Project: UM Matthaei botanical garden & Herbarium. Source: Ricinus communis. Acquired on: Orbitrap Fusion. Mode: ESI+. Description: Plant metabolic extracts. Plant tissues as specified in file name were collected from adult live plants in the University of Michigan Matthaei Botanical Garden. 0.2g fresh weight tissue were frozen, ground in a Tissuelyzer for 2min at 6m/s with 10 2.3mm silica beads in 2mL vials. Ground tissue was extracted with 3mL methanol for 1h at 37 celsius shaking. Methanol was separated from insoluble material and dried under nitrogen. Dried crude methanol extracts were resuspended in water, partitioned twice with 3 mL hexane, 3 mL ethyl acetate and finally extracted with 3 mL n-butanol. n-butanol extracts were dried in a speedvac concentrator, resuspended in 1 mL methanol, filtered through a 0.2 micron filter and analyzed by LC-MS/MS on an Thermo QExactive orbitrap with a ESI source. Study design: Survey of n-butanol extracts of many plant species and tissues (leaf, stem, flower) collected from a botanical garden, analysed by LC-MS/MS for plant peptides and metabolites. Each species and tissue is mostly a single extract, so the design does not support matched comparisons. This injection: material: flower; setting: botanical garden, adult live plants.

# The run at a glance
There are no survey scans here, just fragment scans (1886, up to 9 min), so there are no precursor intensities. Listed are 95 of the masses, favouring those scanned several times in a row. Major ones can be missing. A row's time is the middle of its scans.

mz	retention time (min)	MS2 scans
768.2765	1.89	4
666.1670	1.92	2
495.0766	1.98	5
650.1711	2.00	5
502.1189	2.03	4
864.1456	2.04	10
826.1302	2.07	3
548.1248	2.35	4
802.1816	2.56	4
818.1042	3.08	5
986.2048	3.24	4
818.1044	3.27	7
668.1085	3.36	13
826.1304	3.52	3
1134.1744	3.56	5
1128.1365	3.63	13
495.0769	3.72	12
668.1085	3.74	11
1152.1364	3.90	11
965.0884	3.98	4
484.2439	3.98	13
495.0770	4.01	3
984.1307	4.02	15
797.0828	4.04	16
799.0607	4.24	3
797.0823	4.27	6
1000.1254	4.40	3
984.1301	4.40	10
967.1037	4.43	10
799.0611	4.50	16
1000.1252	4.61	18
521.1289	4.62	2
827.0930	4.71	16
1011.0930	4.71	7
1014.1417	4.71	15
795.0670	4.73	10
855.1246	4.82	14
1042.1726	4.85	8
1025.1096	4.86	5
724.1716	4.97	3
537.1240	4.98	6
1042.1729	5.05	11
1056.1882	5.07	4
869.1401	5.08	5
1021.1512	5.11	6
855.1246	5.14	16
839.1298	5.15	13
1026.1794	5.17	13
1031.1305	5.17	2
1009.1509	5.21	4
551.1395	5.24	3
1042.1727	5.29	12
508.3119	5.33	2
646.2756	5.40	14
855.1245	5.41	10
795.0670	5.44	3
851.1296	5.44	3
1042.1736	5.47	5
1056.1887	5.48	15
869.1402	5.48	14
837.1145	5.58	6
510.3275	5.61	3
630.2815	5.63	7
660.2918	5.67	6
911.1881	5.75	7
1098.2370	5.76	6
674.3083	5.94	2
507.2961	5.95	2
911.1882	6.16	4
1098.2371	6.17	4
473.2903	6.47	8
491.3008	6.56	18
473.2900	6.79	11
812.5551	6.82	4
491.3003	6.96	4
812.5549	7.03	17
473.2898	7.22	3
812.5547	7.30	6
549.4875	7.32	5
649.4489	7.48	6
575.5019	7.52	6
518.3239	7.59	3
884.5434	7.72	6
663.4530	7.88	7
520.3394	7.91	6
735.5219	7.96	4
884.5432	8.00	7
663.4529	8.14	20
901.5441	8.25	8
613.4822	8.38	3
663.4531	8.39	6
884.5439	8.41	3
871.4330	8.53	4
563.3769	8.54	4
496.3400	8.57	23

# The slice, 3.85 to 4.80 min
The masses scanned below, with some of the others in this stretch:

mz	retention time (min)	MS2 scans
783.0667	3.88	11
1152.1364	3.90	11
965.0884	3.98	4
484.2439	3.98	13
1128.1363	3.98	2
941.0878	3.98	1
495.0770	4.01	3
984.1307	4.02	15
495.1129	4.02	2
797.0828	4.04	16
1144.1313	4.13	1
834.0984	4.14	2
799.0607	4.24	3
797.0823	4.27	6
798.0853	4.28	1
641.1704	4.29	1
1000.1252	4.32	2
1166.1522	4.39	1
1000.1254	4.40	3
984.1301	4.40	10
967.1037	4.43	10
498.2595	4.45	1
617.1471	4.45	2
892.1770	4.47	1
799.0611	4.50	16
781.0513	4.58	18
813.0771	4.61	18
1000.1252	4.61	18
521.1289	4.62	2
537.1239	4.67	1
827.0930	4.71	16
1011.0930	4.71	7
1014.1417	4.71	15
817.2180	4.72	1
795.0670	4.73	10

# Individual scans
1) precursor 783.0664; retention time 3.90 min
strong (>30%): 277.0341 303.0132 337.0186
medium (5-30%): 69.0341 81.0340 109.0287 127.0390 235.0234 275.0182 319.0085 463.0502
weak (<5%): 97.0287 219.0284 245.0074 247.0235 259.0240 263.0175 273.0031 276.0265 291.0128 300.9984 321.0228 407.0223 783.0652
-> Composition C34H23O22+; not identified further. (p = 0.99).
Assigned peaks: 783.0652: C34H23O22+ precursor; 463.0502: C20H15O13+; 337.0186: C14H9O10+; 277.0341: C13H9O7+; 275.0182: C13H7O7+; 235.0234: C11H7O6+; 109.0287: C6H5O2+; 81.0340: C5H5O+; 69.0341: C4H5O+

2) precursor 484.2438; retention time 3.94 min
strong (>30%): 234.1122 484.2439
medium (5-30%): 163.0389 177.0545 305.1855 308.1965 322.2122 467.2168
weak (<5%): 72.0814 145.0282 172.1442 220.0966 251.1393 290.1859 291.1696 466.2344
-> Composition C26H34N3O6+; not identified further. (p = 1.00).
Assigned peaks: 484.2439: C26H34N3O6+ precursor; 467.2168: C26H31N2O6+ (loss of NH3); 322.2122: C17H28N3O3+ (loss of C9H6O3); 308.1965: C16H26N3O3+ (loss of C10H8O3); 305.1855: C17H25N2O3+ (loss of C9H9NO3); 251.1393: C13H19N2O3+; 234.1122: C13H16NO3+; 220.0966: C12H14NO3+; 177.0545: C10H9O3+; 163.0389: C9H7O3+

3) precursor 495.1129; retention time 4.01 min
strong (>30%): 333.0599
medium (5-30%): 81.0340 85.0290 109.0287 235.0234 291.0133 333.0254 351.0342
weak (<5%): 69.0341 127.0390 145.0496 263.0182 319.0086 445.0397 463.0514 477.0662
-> Likely formula C22H22O13 ([M+H]+, ion C22H23O13+). (p = 0.99).
Assigned peaks: 351.0342: C15H11O10+ (loss of C7H12O3); 333.0599: C16H13O8+ (loss of C6H10O5); 333.0254: C15H9O9+ (loss of C7H14O4); 291.0133: C13H7O8+; 263.0182: C12H7O7+; 235.0234: C11H7O6+; 109.0287: C6H5O2+; 85.0290: C4H5O2+; 81.0340: C5H5O+

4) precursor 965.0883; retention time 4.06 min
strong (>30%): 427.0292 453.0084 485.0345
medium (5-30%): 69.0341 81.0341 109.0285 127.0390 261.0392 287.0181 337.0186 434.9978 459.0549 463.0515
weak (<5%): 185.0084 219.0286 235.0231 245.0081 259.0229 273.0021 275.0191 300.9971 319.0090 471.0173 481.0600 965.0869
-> Ion formula probably C42H29O27+. (p = 0.81).
Assigned peaks: 965.0869: C42H29O27+ precursor; 485.0345: C22H13O13+; 463.0515: C20H15O13+; 459.0549: C21H15O12+; 427.0292: C20H11O11+; 337.0186: C14H9O10+; 275.0191: C13H7O7+; 261.0392: C13H9O6+; 235.0231: C11H7O6+; 185.0084: C7H5O6+; 109.0285: C6H5O2+; 81.0341: C5H5O+; 69.0341: C4H5O+

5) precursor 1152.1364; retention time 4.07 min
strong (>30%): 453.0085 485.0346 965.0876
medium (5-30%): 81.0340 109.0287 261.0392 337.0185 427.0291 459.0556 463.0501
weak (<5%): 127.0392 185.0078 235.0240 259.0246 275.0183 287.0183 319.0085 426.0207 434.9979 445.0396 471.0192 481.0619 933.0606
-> Fragments with one fitting formula: 109.0287 C6H5O2+, 81.0340 C5H5O+.

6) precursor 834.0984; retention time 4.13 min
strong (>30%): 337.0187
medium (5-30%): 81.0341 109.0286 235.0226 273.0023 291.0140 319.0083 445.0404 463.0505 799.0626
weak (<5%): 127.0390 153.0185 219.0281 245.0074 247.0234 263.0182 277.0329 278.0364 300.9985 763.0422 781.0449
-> Likely formula C34H24O24 ([M+NH4]+, ion C34H28NO24+). (p = 0.96).
Assigned peaks: 799.0626: C34H23O23+ (loss of H2O + NH3); 763.0422: C34H19O21+; 463.0505: C20H15O13+; 445.0404: C20H13O12+; 337.0187: C14H9O10+; 291.0140: C13H7O8+; 263.0182: C12H7O7+; 235.0226: C11H7O6+; 219.0281: C11H7O5+; 109.0286: C6H5O2+; 81.0341: C5H5O+

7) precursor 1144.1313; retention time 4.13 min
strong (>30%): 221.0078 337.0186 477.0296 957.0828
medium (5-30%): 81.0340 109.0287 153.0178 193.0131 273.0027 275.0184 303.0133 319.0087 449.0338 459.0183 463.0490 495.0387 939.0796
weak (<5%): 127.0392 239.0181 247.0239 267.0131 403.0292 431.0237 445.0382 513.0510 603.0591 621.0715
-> Fragments with one fitting formula: 109.0287 C6H5O2+, 81.0340 C5H5O+.

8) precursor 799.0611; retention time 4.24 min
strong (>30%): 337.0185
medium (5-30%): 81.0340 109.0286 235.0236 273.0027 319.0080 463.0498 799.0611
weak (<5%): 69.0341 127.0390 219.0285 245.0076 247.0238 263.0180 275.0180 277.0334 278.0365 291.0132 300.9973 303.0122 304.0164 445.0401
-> Likely formula C34H22O23 ([M+H]+, ion C34H23O23+). (p = 0.86). Class: Tannins.
Assigned peaks: 799.0611: C34H23O23+ precursor; 463.0498: C20H15O13+; 337.0185: C14H9O10+; 291.0132: C13H7O8+; 277.0334: C13H9O7+; 275.0180: C13H7O7+; 263.0180: C12H7O7+; 247.0238: C12H7O6+; 235.0236: C11H7O6+; 219.0285: C11H7O5+; 109.0286: C6H5O2+; 81.0340: C5H5O+

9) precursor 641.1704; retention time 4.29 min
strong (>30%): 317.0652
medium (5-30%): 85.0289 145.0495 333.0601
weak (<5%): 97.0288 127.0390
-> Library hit: RH-Mpap; C28H32O17; [M+H]+; COc1cc(O)c2c(=O)c(OC3OC(CO)C(O)C(O)C3OC3OC(CO)C(O)C(O)C3O)c(-c3ccc(O)c(O)c3)oc2c1. Regioisomers cannot be ruled out by MS2.
Assigned peaks: 317.0652: C16H13O7+; 97.0288: C5H5O2+; 85.0289: C4H5O2+

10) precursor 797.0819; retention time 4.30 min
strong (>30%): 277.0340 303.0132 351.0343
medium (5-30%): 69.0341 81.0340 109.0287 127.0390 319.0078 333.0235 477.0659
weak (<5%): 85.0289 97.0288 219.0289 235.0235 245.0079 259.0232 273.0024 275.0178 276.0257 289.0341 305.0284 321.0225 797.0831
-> Composition C35H25O22+; not identified further. (p = 0.96).
Assigned peaks: 797.0831: C35H25O22+ precursor; 477.0659: C21H17O13+; 351.0343: C15H11O10+; 333.0235: C15H9O9+; 305.0284: C14H9O8+; 289.0341: C14H9O7+; 277.0340: C13H9O7+; 275.0178: C13H7O7+; 235.0235: C11H7O6+; 109.0287: C6H5O2+; 81.0340: C5H5O+; 69.0341: C4H5O+

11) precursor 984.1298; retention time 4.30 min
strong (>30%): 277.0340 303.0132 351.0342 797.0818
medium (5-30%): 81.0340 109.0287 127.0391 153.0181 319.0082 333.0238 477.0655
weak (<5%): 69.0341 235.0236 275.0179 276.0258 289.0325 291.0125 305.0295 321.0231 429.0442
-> Composition C42H34NO27+; not identified further. (p = 0.98).
Assigned peaks: 797.0818: C35H25O22+ (loss of C7H9NO5); 477.0655: C21H17O13+; 351.0342: C15H11O10+; 333.0238: C15H9O9+; 277.0340: C13H9O7+; 153.0181: C7H5O4+; 109.0287: C6H5O2+; 81.0340: C5H5O+; 69.0341: C4H5O+
Structure candidates for C42H30O27 [M+NH4]+, most likely first: 8% COC(=O)C(=O)CC1C(=O)OC2C3COC(=O)c4cc(O)c(O)c(O)c4-c4c(cc(O)c(O)c4O)C(=O)OC2C(OC(=O)c2cc(O)c(O)c4c2C1C(=O)O4)C(OC(=O)c1cc(O)c(O)c(O)c1)O3; 4% COC(=O)C1(O)C(=O)C2=C3C(=O)OC(C2O)C(C2OC(=O)c4cc(O)c(O)c(O)c4-c4c(cc(O)c(O)c4O)C(=O)OCC2OC(=O)c2cc(O)c(O)c(O)c2)OC(=O)c2cc(O)c(O)c(O)c2C31; 88% something else

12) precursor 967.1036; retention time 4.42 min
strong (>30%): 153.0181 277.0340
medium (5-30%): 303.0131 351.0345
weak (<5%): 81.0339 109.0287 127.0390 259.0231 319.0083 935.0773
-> Composition C42H31O27+; not identified further. (p = 0.95). Class: Tannins.
Assigned peaks: 351.0345: C15H11O10+; 277.0340: C13H9O7+; 153.0181: C7H5O4+

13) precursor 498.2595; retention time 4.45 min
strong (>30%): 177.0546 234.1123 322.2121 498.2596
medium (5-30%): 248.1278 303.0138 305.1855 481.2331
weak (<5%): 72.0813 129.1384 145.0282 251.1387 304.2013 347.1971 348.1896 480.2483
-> Composition C27H36N3O6+; not identified further. (p = 1.00).
Assigned peaks: 498.2596: C27H36N3O6+ precursor; 481.2331: C27H33N2O6+ (loss of NH3); 480.2483: C27H34N3O5+ (loss of H2O); 322.2121: C17H28N3O3+ (loss of C10H8O3); 305.1855: C17H25N2O3+ (loss of C10H11NO3); 304.2013: C17H26N3O2+ (loss of C10H10O4); 248.1278: C14H18NO3+; 234.1123: C13H16NO3+; 177.0546: C10H9O3+; 145.0282: C9H5O2+

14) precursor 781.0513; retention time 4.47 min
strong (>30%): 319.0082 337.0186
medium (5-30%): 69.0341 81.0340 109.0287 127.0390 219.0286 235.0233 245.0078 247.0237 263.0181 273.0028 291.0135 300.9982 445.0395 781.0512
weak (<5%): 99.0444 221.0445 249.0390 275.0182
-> Composition C34H21O22+; not identified further. (p = 0.97).
Assigned peaks: 781.0512: C34H21O22+ precursor; 445.0395: C20H13O12+; 337.0186: C14H9O10+; 291.0135: C13H7O8+; 275.0182: C13H7O7+; 263.0181: C12H7O7+; 247.0237: C12H7O6+; 235.0233: C11H7O6+; 219.0286: C11H7O5+; 109.0287: C6H5O2+; 81.0340: C5H5O+; 69.0341: C4H5O+

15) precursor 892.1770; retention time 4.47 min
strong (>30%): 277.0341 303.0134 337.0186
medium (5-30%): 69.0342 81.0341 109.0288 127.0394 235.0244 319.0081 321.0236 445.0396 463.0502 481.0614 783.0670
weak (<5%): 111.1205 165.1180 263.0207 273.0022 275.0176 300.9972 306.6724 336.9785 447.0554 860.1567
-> Fragments with one fitting formula: 109.0288 C6H5O2+, 81.0341 C5H5O+, 69.0342 C4H5O+.

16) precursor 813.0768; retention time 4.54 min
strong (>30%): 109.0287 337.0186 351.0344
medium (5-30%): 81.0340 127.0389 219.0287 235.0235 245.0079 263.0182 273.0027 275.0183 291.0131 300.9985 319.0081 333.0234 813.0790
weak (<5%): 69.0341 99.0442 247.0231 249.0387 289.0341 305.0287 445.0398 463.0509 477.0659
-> Ion formula probably C35H25O23+. (p = 0.60).
Assigned peaks: 813.0790: C35H25O23+ precursor; 477.0659: C21H17O13+; 351.0344: C15H11O10+; 337.0186: C14H9O10+; 333.0234: C15H9O9+; 291.0131: C13H7O8+; 275.0183: C13H7O7+; 263.0182: C12H7O7+; 247.0231: C12H7O6+; 235.0235: C11H7O6+; 219.0287: C11H7O5+; 109.0287: C6H5O2+; 81.0340: C5H5O+

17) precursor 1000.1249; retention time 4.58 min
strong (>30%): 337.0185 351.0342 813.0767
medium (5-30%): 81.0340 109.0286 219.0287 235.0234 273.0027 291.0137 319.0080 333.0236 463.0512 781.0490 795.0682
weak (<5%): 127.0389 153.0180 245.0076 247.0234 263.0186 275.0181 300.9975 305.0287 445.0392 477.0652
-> Fragments with one fitting formula: 109.0286 C6H5O2+, 81.0340 C5H5O+.

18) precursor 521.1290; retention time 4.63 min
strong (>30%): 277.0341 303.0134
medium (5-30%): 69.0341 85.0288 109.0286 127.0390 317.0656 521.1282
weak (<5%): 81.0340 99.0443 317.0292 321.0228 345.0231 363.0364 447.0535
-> Ion formula probably C24H25O13+. (p = 0.75).
Assigned peaks: 521.1282: C24H25O13+ precursor; 317.0656: C16H13O7+; 277.0341: C13H9O7+; 109.0286: C6H5O2+; 85.0288: C4H5O2+; 69.0341: C4H5O+

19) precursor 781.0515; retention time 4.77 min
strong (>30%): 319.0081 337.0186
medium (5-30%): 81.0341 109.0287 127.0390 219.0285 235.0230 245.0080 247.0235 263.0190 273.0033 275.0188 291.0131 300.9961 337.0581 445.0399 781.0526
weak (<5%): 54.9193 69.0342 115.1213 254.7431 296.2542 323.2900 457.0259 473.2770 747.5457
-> Composition C34H21O22+; not identified further. (p = 0.97).
Assigned peaks: 781.0526: C34H21O22+ precursor; 445.0399: C20H13O12+; 337.0186: C14H9O10+; 291.0131: C13H7O8+; 275.0188: C13H7O7+; 263.0190: C12H7O7+; 247.0235: C12H7O6+; 235.0230: C11H7O6+; 219.0285: C11H7O5+; 109.0287: C6H5O2+; 81.0341: C5H5O+; 69.0342: C4H5O+

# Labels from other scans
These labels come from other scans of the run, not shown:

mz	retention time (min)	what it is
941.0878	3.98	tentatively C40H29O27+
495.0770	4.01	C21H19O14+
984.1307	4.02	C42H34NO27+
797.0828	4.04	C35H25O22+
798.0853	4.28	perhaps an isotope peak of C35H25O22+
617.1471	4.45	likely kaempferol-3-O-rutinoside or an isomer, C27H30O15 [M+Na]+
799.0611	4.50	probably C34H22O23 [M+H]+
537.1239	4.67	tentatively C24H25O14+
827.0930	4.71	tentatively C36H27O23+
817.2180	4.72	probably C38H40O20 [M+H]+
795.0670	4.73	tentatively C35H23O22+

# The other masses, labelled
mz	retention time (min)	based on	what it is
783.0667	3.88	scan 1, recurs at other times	C34H23O22+ (perhaps background, or a peak's tail)
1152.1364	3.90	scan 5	unknown
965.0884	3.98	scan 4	tentatively C42H29O27+
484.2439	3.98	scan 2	C26H34N3O6+
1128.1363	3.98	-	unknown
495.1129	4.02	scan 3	probably C22H22O13 [M+H]+
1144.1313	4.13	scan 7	unknown
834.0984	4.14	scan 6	probably C34H24O24 [M+NH4]+
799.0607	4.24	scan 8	probably C34H22O23 [M+H]+
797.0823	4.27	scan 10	C35H25O22+
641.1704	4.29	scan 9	putatively RH-Mpap or an isomer, C28H32O17 [M+H]+
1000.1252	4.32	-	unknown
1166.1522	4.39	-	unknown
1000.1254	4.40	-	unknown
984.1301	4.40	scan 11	C42H34NO27+
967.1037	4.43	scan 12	C42H31O27+
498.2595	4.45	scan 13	C27H36N3O6+
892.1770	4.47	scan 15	unknown
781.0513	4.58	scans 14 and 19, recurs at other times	C34H21O22+ (perhaps background, or a peak's tail)
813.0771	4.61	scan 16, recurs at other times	tentatively C35H25O23+ (perhaps background, or a peak's tail)
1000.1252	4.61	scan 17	unknown
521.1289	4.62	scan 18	tentatively C24H25O13+
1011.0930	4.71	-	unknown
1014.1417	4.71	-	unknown